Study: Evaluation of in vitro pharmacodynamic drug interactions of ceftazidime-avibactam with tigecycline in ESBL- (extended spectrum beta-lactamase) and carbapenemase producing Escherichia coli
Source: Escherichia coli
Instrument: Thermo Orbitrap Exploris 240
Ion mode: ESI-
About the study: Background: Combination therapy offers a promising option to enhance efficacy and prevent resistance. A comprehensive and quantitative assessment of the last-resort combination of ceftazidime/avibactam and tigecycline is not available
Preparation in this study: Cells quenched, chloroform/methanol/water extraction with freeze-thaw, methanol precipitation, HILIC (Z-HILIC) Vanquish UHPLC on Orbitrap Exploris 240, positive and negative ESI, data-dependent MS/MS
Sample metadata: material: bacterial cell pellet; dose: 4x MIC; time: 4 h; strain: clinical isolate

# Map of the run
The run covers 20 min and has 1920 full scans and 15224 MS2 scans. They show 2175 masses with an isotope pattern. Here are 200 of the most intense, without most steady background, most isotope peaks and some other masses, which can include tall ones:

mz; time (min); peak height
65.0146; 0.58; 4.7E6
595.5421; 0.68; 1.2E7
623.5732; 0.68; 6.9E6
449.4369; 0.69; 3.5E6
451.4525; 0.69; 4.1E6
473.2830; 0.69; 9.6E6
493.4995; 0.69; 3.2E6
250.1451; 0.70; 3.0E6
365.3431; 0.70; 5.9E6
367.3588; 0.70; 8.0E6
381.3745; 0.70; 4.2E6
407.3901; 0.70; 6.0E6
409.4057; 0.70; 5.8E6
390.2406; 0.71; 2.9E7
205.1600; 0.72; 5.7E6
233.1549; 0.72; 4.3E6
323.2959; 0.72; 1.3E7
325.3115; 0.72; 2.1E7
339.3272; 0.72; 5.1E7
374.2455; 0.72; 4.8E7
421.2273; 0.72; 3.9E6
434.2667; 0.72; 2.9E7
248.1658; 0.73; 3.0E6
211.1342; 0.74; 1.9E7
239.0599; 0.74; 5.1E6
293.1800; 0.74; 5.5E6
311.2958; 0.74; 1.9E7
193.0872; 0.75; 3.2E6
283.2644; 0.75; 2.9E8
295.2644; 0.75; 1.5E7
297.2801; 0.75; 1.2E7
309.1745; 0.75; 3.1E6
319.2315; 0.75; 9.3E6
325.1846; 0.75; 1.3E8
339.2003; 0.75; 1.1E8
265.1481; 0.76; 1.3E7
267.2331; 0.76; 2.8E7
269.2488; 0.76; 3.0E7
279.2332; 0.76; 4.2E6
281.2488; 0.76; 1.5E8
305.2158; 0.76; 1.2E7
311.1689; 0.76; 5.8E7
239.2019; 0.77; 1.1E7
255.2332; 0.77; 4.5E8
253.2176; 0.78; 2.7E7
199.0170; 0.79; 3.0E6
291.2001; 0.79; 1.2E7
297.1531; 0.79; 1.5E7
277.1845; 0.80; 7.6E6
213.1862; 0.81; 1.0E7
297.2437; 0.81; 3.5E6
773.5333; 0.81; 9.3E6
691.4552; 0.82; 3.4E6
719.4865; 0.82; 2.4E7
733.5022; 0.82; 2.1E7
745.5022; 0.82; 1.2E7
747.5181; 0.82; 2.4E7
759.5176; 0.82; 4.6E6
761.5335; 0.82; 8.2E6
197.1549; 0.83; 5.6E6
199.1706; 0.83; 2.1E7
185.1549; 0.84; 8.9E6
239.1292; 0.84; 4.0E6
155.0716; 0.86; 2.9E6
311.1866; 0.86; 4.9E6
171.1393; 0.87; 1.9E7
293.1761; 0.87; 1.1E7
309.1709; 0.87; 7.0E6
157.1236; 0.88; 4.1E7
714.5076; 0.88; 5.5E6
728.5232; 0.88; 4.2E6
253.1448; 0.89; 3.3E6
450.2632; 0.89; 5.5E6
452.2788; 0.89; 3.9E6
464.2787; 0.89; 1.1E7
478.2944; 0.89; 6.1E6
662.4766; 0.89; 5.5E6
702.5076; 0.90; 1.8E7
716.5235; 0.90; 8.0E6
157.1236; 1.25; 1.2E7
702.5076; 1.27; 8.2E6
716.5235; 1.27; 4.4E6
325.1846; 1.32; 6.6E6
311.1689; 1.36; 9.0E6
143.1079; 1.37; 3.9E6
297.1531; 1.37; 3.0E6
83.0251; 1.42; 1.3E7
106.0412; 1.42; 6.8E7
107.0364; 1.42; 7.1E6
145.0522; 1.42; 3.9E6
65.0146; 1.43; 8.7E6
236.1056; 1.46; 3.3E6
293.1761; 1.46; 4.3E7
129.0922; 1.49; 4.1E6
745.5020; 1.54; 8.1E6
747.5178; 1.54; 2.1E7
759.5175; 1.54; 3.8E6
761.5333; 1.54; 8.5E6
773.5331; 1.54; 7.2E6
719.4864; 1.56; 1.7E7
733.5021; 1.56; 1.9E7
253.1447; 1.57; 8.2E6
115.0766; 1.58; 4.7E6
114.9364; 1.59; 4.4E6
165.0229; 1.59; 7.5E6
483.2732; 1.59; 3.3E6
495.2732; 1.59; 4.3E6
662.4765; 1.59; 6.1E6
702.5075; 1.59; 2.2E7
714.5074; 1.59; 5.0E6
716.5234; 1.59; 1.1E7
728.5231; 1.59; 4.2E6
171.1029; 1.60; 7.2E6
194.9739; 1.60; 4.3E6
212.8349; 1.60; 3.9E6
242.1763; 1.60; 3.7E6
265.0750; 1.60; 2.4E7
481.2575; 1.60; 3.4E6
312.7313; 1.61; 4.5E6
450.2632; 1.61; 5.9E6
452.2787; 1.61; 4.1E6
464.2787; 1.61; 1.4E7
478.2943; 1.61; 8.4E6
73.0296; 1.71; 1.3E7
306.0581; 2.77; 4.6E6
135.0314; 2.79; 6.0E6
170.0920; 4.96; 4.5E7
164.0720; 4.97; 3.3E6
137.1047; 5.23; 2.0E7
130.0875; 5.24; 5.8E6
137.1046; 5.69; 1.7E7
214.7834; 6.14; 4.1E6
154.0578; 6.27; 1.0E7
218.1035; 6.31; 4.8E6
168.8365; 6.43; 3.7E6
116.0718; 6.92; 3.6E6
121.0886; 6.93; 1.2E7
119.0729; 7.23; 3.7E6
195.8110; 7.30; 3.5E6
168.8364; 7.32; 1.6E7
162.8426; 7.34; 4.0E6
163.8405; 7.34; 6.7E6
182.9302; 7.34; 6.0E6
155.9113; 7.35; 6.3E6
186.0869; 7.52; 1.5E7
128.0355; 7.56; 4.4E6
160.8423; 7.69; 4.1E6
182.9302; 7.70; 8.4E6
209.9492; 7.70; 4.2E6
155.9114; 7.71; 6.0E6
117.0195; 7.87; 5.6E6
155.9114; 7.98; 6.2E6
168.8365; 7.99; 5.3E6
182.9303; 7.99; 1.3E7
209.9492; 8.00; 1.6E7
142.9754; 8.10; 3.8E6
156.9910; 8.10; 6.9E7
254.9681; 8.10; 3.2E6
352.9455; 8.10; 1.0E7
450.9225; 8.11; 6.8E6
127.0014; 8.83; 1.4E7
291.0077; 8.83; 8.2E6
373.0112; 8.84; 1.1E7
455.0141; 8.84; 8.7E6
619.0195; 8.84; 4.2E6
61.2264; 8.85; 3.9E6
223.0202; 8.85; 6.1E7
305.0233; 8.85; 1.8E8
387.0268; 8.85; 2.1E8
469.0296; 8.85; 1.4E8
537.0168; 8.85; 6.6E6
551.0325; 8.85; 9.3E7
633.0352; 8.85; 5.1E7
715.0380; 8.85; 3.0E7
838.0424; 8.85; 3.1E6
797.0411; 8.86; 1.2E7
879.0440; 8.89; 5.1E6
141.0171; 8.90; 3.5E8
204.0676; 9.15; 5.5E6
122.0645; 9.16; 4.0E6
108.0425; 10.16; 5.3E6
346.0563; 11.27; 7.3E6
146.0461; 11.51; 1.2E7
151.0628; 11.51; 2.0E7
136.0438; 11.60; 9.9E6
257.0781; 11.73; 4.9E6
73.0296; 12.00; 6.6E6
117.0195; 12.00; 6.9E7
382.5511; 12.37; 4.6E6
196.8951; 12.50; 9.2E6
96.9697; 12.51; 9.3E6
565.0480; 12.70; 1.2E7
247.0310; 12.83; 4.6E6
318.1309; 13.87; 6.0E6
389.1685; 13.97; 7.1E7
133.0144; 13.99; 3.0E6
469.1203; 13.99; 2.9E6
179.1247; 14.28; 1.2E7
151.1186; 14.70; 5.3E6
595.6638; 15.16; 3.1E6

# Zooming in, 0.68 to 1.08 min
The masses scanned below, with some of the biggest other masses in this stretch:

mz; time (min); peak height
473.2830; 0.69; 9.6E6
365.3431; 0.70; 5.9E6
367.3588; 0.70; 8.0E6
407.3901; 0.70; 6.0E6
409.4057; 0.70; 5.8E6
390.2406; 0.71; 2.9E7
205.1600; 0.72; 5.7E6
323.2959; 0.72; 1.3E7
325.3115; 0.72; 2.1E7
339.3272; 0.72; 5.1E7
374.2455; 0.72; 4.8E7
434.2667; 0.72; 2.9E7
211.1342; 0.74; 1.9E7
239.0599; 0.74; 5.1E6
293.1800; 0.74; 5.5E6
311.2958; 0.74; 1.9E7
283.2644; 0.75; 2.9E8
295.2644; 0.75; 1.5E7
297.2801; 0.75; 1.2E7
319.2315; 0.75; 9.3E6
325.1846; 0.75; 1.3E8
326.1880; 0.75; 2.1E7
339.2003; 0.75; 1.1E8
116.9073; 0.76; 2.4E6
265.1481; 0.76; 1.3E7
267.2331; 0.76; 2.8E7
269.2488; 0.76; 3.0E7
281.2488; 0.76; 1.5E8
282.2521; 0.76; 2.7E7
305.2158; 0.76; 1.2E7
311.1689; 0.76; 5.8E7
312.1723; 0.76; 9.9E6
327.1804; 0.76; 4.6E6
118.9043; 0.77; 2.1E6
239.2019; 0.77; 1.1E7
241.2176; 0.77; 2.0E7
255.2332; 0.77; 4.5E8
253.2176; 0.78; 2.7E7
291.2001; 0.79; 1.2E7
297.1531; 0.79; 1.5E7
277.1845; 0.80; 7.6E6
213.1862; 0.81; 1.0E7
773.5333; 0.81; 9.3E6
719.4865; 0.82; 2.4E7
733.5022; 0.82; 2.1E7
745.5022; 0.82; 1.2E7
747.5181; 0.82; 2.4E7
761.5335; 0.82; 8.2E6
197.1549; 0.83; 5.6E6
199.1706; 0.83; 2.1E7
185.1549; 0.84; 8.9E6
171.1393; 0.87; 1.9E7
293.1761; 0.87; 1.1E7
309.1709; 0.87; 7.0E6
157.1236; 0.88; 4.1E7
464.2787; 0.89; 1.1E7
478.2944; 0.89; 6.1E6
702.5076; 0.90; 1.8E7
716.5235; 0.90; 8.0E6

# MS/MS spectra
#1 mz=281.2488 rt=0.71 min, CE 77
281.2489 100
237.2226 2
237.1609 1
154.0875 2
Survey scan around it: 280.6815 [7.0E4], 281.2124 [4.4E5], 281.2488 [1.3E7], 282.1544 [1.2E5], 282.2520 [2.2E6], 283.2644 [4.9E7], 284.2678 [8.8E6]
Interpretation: Ion formula probably C18H33O2-. Possibly formed in the source.

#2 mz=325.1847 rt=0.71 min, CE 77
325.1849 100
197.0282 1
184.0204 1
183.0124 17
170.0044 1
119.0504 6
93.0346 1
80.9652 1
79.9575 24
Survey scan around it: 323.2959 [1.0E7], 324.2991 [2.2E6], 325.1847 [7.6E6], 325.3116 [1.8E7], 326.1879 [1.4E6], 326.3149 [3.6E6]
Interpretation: Likely formula C18H30O3S ([M-H]-, ion C18H29O3S-). (p = 0.99). Likely class: Benzene and substituted derivatives.
Peak formulas, by exact mass: m/z 93.0346 C6H5O-; m/z 119.0504 C8H7O-; m/z 183.0124 C8H7O3S-; m/z 325.1849 C18H29O3S- precursor
Possible structures for C18H30O3S [M-H]- (probability): 4-dodecan-3-ylbenzenesulfonic acid, CCCCCCCCCC(CC)c1ccc(S(=O)(=O)O)cc1 0.14; 2-dodecan-3-ylbenzenesulfonic acid, CCCCCCCCCC(CC)c1ccccc1S(=O)(=O)O 0.05; 4-dodecan-2-ylbenzenesulfonic acid, CCCCCCCCCCC(C)c1ccc(S(=O)(=O)O)cc1 0.05; none of these 0.76

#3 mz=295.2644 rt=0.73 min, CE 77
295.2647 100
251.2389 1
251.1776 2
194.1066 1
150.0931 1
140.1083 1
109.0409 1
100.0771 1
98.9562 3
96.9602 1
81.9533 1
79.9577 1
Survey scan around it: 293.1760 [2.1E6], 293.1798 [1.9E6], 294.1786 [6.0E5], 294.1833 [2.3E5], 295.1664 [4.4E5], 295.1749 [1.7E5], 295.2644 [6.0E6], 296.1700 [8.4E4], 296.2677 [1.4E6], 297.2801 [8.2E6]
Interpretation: Ion formula probably C19H35O2-. Possibly formed in the source.

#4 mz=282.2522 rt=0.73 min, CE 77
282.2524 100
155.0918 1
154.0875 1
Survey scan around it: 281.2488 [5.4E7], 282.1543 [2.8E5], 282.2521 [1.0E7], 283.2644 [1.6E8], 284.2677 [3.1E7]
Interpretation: Ion formula C18H33O2-; adduct and structure open. What was isolated is the M+1 isotope of that ion.

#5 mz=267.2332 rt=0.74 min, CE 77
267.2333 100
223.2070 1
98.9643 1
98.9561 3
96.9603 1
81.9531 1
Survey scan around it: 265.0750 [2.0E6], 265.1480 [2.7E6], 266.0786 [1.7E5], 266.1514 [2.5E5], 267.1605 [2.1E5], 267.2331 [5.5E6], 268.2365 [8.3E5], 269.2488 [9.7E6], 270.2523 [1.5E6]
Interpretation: Ion formula C17H31O2-; adduct and structure open. Possibly formed in the source.

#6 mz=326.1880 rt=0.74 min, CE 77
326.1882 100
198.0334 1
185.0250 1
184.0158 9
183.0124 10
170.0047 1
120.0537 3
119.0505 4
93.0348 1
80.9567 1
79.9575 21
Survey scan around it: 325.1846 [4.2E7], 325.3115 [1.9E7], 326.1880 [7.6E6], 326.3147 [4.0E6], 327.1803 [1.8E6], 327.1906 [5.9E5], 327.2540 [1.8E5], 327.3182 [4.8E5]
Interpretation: Likely formula C18H30O3S ([M-H]-, ion C18H29O3S-). (p = 0.92) Likely class: Benzene and substituted derivatives. What was isolated is the M+1 isotope of that ion.

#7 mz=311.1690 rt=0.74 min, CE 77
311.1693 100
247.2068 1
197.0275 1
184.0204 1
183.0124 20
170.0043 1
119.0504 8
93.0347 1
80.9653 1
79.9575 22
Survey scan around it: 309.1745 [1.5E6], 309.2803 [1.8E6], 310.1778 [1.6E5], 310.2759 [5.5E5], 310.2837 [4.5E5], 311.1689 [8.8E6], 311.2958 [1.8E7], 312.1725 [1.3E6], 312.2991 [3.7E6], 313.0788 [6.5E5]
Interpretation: Likely formula C17H28O3S ([M-H]-, ion C17H27O3S-). (p = 1.00). Likely class: Benzene and substituted derivatives.
Peak formulas, by exact mass: m/z 119.0504 C8H7O-; m/z 183.0124 C8H7O3S-; m/z 311.1693 C17H27O3S- precursor
Possible structures for C17H28O3S [M-H]- (probability): 4-undecan-3-ylbenzenesulfonic acid, CCCCCCCCC(CC)c1ccc(S(=O)(=O)O)cc1 0.14; 4-undecan-2-ylbenzenesulfonic acid, CCCCCCCCCC(C)c1ccc(S(=O)(=O)O)cc1 0.08; none of these 0.78

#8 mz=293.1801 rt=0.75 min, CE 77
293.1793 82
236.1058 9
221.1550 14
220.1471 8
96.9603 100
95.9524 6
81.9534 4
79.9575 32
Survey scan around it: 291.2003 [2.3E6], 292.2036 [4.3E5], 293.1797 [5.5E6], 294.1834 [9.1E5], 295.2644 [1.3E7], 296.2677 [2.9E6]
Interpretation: [M-H]- of C14H30O4S; a weak lead is Myristyl sulfate, CCCCCCCCCCCCCCOS(=O)(=O)O or something close to it. (p = 0.51). Likely class: Organic sulfuric acids and derivatives.
Peak formulas, by exact mass: m/z 96.9603 HO4S-; m/z 221.1550 C14H21O2-; m/z 293.1793 C14H29O4S- precursor

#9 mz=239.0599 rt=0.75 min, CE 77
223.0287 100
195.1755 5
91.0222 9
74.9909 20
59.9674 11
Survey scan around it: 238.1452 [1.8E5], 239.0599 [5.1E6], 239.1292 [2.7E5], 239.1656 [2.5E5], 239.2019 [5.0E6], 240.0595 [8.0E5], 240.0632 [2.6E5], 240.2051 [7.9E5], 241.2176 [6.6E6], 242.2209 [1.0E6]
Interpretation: Ranked ion formulas (unconfirmed): C8H15O6S- 0.94. Top candidate: [M-H]- of C8H16O6S. If C8H15O6S-: peaks explained: 223.0287 C7H11O6S-, 91.0222 C3H7OS-, 74.9909 C2H3OS-. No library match. The spectrum may be mixed.

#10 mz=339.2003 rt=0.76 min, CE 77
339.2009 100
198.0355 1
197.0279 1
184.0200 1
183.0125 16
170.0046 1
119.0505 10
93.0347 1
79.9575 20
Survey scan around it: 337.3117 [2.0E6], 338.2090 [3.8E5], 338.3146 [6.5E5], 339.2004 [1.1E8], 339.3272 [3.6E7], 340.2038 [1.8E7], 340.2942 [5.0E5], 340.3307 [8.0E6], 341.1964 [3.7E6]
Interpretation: Reads as calcium adduct ion (CaC13H35N2O3S-). (p = 0.50)

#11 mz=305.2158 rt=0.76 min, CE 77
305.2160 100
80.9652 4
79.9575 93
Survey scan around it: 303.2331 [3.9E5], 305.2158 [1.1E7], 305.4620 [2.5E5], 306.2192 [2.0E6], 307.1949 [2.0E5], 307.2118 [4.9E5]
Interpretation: Likely 1-Hexadecanesulfonic acid, CCCCCCCCCCCCCCCCS(=O)(=O)O or a close isomer (C16H34O3S, [M-H]-). (p = 0.80). Likely class: Organic sulfonic acids and derivatives.
Peak formulas, by exact mass: m/z 80.9652 HO3S-; m/z 305.2160 C16H33O3S- precursor

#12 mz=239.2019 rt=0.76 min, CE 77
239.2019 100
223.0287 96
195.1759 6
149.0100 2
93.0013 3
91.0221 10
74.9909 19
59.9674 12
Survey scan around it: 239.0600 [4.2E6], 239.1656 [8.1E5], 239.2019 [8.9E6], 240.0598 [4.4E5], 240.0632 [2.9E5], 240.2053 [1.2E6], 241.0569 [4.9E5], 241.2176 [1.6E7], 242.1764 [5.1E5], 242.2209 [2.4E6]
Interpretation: Ion formula C15H27O2-; adduct and structure open. Much of the strong signal is not assigned to this ion.

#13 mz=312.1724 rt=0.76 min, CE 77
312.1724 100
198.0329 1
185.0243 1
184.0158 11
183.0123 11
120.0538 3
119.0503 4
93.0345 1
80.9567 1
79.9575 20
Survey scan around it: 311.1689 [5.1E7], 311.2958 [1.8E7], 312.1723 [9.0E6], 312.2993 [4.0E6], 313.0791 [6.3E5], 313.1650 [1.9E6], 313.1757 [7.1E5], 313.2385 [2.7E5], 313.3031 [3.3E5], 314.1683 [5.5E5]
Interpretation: Likely formula C17H28O3S ([M-H]-, ion C17H27O3S-). (p = 0.93) Likely class: Benzene and substituted derivatives. What was isolated is the M+1 isotope of that ion.

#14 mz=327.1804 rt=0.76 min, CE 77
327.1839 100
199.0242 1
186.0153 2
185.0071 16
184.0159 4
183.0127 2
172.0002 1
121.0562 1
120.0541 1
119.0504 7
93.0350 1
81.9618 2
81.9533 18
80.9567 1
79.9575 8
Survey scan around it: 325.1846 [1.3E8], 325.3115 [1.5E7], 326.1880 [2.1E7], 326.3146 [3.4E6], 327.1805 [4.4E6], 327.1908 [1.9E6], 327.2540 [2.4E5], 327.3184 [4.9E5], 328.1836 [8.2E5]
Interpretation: Ion formula probably C18H29O3S-. What was isolated is the M+2 isotope of that ion.

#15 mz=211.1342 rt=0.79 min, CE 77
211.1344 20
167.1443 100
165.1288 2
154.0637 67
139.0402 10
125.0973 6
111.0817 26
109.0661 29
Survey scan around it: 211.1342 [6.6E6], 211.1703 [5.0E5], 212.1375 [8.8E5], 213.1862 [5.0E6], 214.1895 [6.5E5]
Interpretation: Likely formula C12H20O3 ([M-H]-, ion C12H19O3-). (p = 0.99).
Peak formulas, by exact mass: m/z 109.0661 C7H9O-; m/z 111.0817 C7H11O-; m/z 125.0973 C8H13O- (C4H6O2 lost); m/z 139.0402 C7H7O3- (C5H12 lost); m/z 154.0637 C8H10O3-•; m/z 167.1443 C11H19O- (CO2 lost); m/z 211.1344 C12H19O3- precursor
Possible structures for C12H20O3 [M-H]- (probability): 2-tert-butyl-5,5-dimethyl-4-oxohex-2-enoic acid, CC(C)(C)C(=O)C=C(C(=O)O)C(C)(C)C 0.06; 3,3-bis(2-methylpropyl)oxolane-2,5-dione, CC(C)CC1(CC(C)C)CC(=O)OC1=O 0.06; 3,5-ditert-butyl-5-hydroxyfuran-2-one, CC(C)(C)C1=CC(O)(C(C)(C)C)OC1=O 0.06; 3,4-ditert-butyloxolane-2,5-dione, CC(C)(C)C1C(=O)OC(=O)C1C(C)(C)C 0.03; none of these 0.79

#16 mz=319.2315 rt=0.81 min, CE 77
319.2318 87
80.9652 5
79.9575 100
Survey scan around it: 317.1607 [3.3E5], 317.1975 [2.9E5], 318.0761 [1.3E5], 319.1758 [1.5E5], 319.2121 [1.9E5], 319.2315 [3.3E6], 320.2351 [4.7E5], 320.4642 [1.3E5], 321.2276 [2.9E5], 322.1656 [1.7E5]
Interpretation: Likely formula C17H36O3S ([M-H]-, ion C17H35O3S-). (p = 0.97).
Peak formulas, by exact mass: m/z 80.9652 HO3S-; m/z 319.2318 C17H35O3S- precursor
Possible structures for C17H36O3S [M-H]- (probability): heptadecane-1-sulfonic acid, CCCCCCCCCCCCCCCCCS(=O)(=O)O 0.10; none of these 0.90

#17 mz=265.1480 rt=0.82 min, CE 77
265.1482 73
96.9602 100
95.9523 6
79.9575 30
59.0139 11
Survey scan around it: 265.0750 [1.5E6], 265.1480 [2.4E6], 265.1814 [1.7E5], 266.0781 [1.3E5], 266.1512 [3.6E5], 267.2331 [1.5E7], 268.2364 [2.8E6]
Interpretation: Dodecyl sulfate, CCCCCCCCCCCCOS(=O)(=O)O or a close isomer (C12H26O4S, [M-H]-). (p = 0.91). Likely class: Organic sulfuric acids and derivatives.
Peak formulas, by exact mass: m/z 59.0139 C2H3O2-; m/z 96.9602 HO4S-; m/z 265.1482 C12H25O4S- precursor

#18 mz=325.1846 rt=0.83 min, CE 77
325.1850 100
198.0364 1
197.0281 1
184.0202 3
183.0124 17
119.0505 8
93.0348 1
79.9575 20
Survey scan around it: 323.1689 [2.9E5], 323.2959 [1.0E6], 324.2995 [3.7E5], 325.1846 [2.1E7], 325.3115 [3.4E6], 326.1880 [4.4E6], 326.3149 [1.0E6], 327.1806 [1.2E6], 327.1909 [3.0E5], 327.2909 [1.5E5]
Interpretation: Likely formula C18H30O3S ([M-H]-, ion C18H29O3S-). (p = 0.99). Likely class: Benzene and substituted derivatives.
Peak formulas, by exact mass: m/z 93.0348 C6H5O-; m/z 119.0505 C8H7O-; m/z 183.0124 C8H7O3S-; m/z 184.0202 C8H8O3S-•; m/z 197.0281 C9H9O3S-; m/z 325.1850 C18H29O3S- precursor
Possible structures for C18H30O3S [M-H]- (probability): 4-dodecan-3-ylbenzenesulfonic acid, CCCCCCCCCC(CC)c1ccc(S(=O)(=O)O)cc1 0.14; 2-dodecan-3-ylbenzenesulfonic acid, CCCCCCCCCC(CC)c1ccccc1S(=O)(=O)O 0.05; 4-dodecan-2-ylbenzenesulfonic acid, CCCCCCCCCCC(C)c1ccc(S(=O)(=O)O)cc1 0.05; none of these 0.76

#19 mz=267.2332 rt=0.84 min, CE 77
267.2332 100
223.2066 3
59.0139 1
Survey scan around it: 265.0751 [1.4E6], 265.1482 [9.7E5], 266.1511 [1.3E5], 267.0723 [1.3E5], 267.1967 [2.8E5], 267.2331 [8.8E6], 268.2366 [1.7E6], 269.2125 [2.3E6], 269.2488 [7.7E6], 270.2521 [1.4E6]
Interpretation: Ion formula C17H31O2-; adduct and structure open. Possibly formed in the source. (p = 0.99).
Peak formulas, by exact mass: m/z 59.0139 C2H3O2-; m/z 223.2066 C15H27O- (C2H4O lost); m/z 267.2332 C17H31O2- precursor

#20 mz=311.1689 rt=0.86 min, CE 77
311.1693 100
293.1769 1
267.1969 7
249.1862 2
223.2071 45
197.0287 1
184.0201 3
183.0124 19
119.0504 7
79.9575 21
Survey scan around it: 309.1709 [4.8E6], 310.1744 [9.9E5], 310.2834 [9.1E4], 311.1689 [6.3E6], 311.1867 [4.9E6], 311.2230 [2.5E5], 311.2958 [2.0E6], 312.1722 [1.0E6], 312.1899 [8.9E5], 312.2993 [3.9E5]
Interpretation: Likely formula C17H28O3S ([M-H]-, ion C17H27O3S-). (p = 0.98). Likely class: Benzene and substituted derivatives.
Peak formulas, by exact mass: m/z 119.0504 C8H7O-; m/z 183.0124 C8H7O3S-; m/z 223.2071 C15H27O- (C2O2S lost); m/z 249.1862 C16H25O2- (CH2OS lost); m/z 267.1969 C16H27O3- (CS lost); m/z 311.1693 C17H27O3S- precursor
Possible structures for C17H28O3S [M-H]- (probability): 4-undecan-3-ylbenzenesulfonic acid, CCCCCCCCC(CC)c1ccc(S(=O)(=O)O)cc1 0.08; 4-undecan-2-ylbenzenesulfonic acid, CCCCCCCCCC(C)c1ccc(S(=O)(=O)O)cc1 0.08; none of these 0.84

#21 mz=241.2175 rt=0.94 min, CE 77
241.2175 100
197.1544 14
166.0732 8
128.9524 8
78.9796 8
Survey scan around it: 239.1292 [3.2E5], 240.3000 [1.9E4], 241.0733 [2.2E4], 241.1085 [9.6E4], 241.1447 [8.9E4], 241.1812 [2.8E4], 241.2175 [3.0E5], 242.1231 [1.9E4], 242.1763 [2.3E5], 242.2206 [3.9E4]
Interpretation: Ion formula C15H29O2-; adduct and structure open. Possibly formed in the source.

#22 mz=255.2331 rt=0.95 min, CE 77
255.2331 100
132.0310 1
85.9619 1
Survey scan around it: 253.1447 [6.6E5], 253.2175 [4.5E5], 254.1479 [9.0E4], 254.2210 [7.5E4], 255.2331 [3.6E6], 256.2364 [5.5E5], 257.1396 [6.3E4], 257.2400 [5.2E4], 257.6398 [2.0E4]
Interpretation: Ion formula probably C16H31O2-. This scan alone may not settle the call.

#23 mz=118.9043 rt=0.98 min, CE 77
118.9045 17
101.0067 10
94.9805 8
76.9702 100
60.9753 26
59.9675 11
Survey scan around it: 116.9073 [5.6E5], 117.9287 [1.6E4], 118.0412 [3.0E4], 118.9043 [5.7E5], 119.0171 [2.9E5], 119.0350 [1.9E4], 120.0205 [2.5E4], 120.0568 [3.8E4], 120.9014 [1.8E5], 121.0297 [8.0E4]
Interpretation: Likely inorganic or metal-containing ion. (p = 0.80)

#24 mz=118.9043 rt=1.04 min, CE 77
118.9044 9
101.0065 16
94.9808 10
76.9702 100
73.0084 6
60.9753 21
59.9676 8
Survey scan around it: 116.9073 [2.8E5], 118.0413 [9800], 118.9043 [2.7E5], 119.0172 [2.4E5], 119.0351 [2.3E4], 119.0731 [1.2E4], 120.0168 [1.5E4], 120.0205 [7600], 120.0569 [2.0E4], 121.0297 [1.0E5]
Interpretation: Likely inorganic or metal-containing ion. (p = 0.80) The spectrum may be mixed.

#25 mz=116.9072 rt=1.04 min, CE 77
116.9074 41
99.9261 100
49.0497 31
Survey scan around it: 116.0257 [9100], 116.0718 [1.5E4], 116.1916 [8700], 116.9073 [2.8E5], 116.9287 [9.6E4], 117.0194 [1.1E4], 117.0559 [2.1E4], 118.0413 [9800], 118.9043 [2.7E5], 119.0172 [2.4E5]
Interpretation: Ion formula CCl3-; adduct and structure open. This scan alone may not settle the call.

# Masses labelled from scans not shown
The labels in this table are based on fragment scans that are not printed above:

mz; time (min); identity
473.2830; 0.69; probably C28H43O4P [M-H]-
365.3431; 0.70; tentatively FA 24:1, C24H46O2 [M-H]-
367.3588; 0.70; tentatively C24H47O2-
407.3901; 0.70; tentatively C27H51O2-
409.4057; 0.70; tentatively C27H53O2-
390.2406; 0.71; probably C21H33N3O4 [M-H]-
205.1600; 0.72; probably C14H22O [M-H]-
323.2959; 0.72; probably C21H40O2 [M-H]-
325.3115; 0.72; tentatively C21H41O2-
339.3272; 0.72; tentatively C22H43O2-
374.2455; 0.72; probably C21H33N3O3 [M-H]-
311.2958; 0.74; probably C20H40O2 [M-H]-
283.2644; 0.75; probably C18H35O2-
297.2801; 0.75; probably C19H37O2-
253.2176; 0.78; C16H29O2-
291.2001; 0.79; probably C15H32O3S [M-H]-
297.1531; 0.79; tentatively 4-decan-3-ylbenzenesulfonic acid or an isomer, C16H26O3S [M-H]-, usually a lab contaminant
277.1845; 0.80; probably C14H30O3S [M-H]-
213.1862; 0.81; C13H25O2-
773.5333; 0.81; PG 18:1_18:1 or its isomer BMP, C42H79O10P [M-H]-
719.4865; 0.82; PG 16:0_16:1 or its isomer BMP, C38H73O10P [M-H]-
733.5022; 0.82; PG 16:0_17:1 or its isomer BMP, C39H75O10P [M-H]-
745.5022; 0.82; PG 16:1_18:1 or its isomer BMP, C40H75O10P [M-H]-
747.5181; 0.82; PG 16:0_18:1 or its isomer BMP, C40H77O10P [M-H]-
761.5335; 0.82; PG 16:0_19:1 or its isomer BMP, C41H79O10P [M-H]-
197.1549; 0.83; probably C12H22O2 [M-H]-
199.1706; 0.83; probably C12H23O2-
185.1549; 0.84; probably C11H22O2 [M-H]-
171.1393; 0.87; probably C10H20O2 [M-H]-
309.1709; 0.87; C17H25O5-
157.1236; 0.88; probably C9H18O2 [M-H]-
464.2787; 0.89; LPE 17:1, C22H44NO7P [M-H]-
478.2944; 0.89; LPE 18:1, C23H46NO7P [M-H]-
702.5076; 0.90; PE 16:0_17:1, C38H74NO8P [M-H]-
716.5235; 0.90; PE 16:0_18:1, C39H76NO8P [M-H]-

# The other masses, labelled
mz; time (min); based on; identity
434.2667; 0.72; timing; probably [M+CH3COO]- of the molecule that gives 374.2455 (C21H33N3O3)
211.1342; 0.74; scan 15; probably C12H20O3 [M-H]-
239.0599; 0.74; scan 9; unlabelled
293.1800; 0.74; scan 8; tentatively Myristyl sulfate or an isomer, C14H30O4S [M-H]-, usually a lab contaminant
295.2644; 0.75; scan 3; tentatively C19H35O2-
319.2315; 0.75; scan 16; probably C17H36O3S [M-H]-
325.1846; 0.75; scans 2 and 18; probably C18H30O3S [M-H]-
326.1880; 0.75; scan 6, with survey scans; probably an isotope peak of 325.1846
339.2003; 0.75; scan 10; probably a calcium adduct ion
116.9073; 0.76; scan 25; probably CCl3-
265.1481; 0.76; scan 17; Dodecyl sulfate or an isomer, C12H26O4S [M-H]-, usually a lab contaminant
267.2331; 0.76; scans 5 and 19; probably C17H31O2-
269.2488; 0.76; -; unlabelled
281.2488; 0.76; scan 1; tentatively C18H33O2-
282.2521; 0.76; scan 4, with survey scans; probably an isotope peak of 281.2488
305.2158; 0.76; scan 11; likely 1-Hexadecanesulfonic acid or an isomer, C16H34O3S [M-H]-, usually a lab contaminant
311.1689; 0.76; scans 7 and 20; probably C17H28O3S [M-H]-
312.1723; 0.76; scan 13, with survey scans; probably an isotope peak of 311.1689
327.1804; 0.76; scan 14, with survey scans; probably an isotope peak of 325.1846
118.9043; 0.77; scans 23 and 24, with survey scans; probably an isotope peak of 116.9073
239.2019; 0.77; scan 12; probably C15H27O2- (the spectrum may be mixed)
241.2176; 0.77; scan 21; probably C15H29O2-
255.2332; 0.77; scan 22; tentatively C16H31O2-
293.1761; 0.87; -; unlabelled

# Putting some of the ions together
- At 0.72 min, 2 masses probably come from one molecule, C21H33N3O3: 374.2455 [M-H]- and 434.2667 [M+CH3COO]-.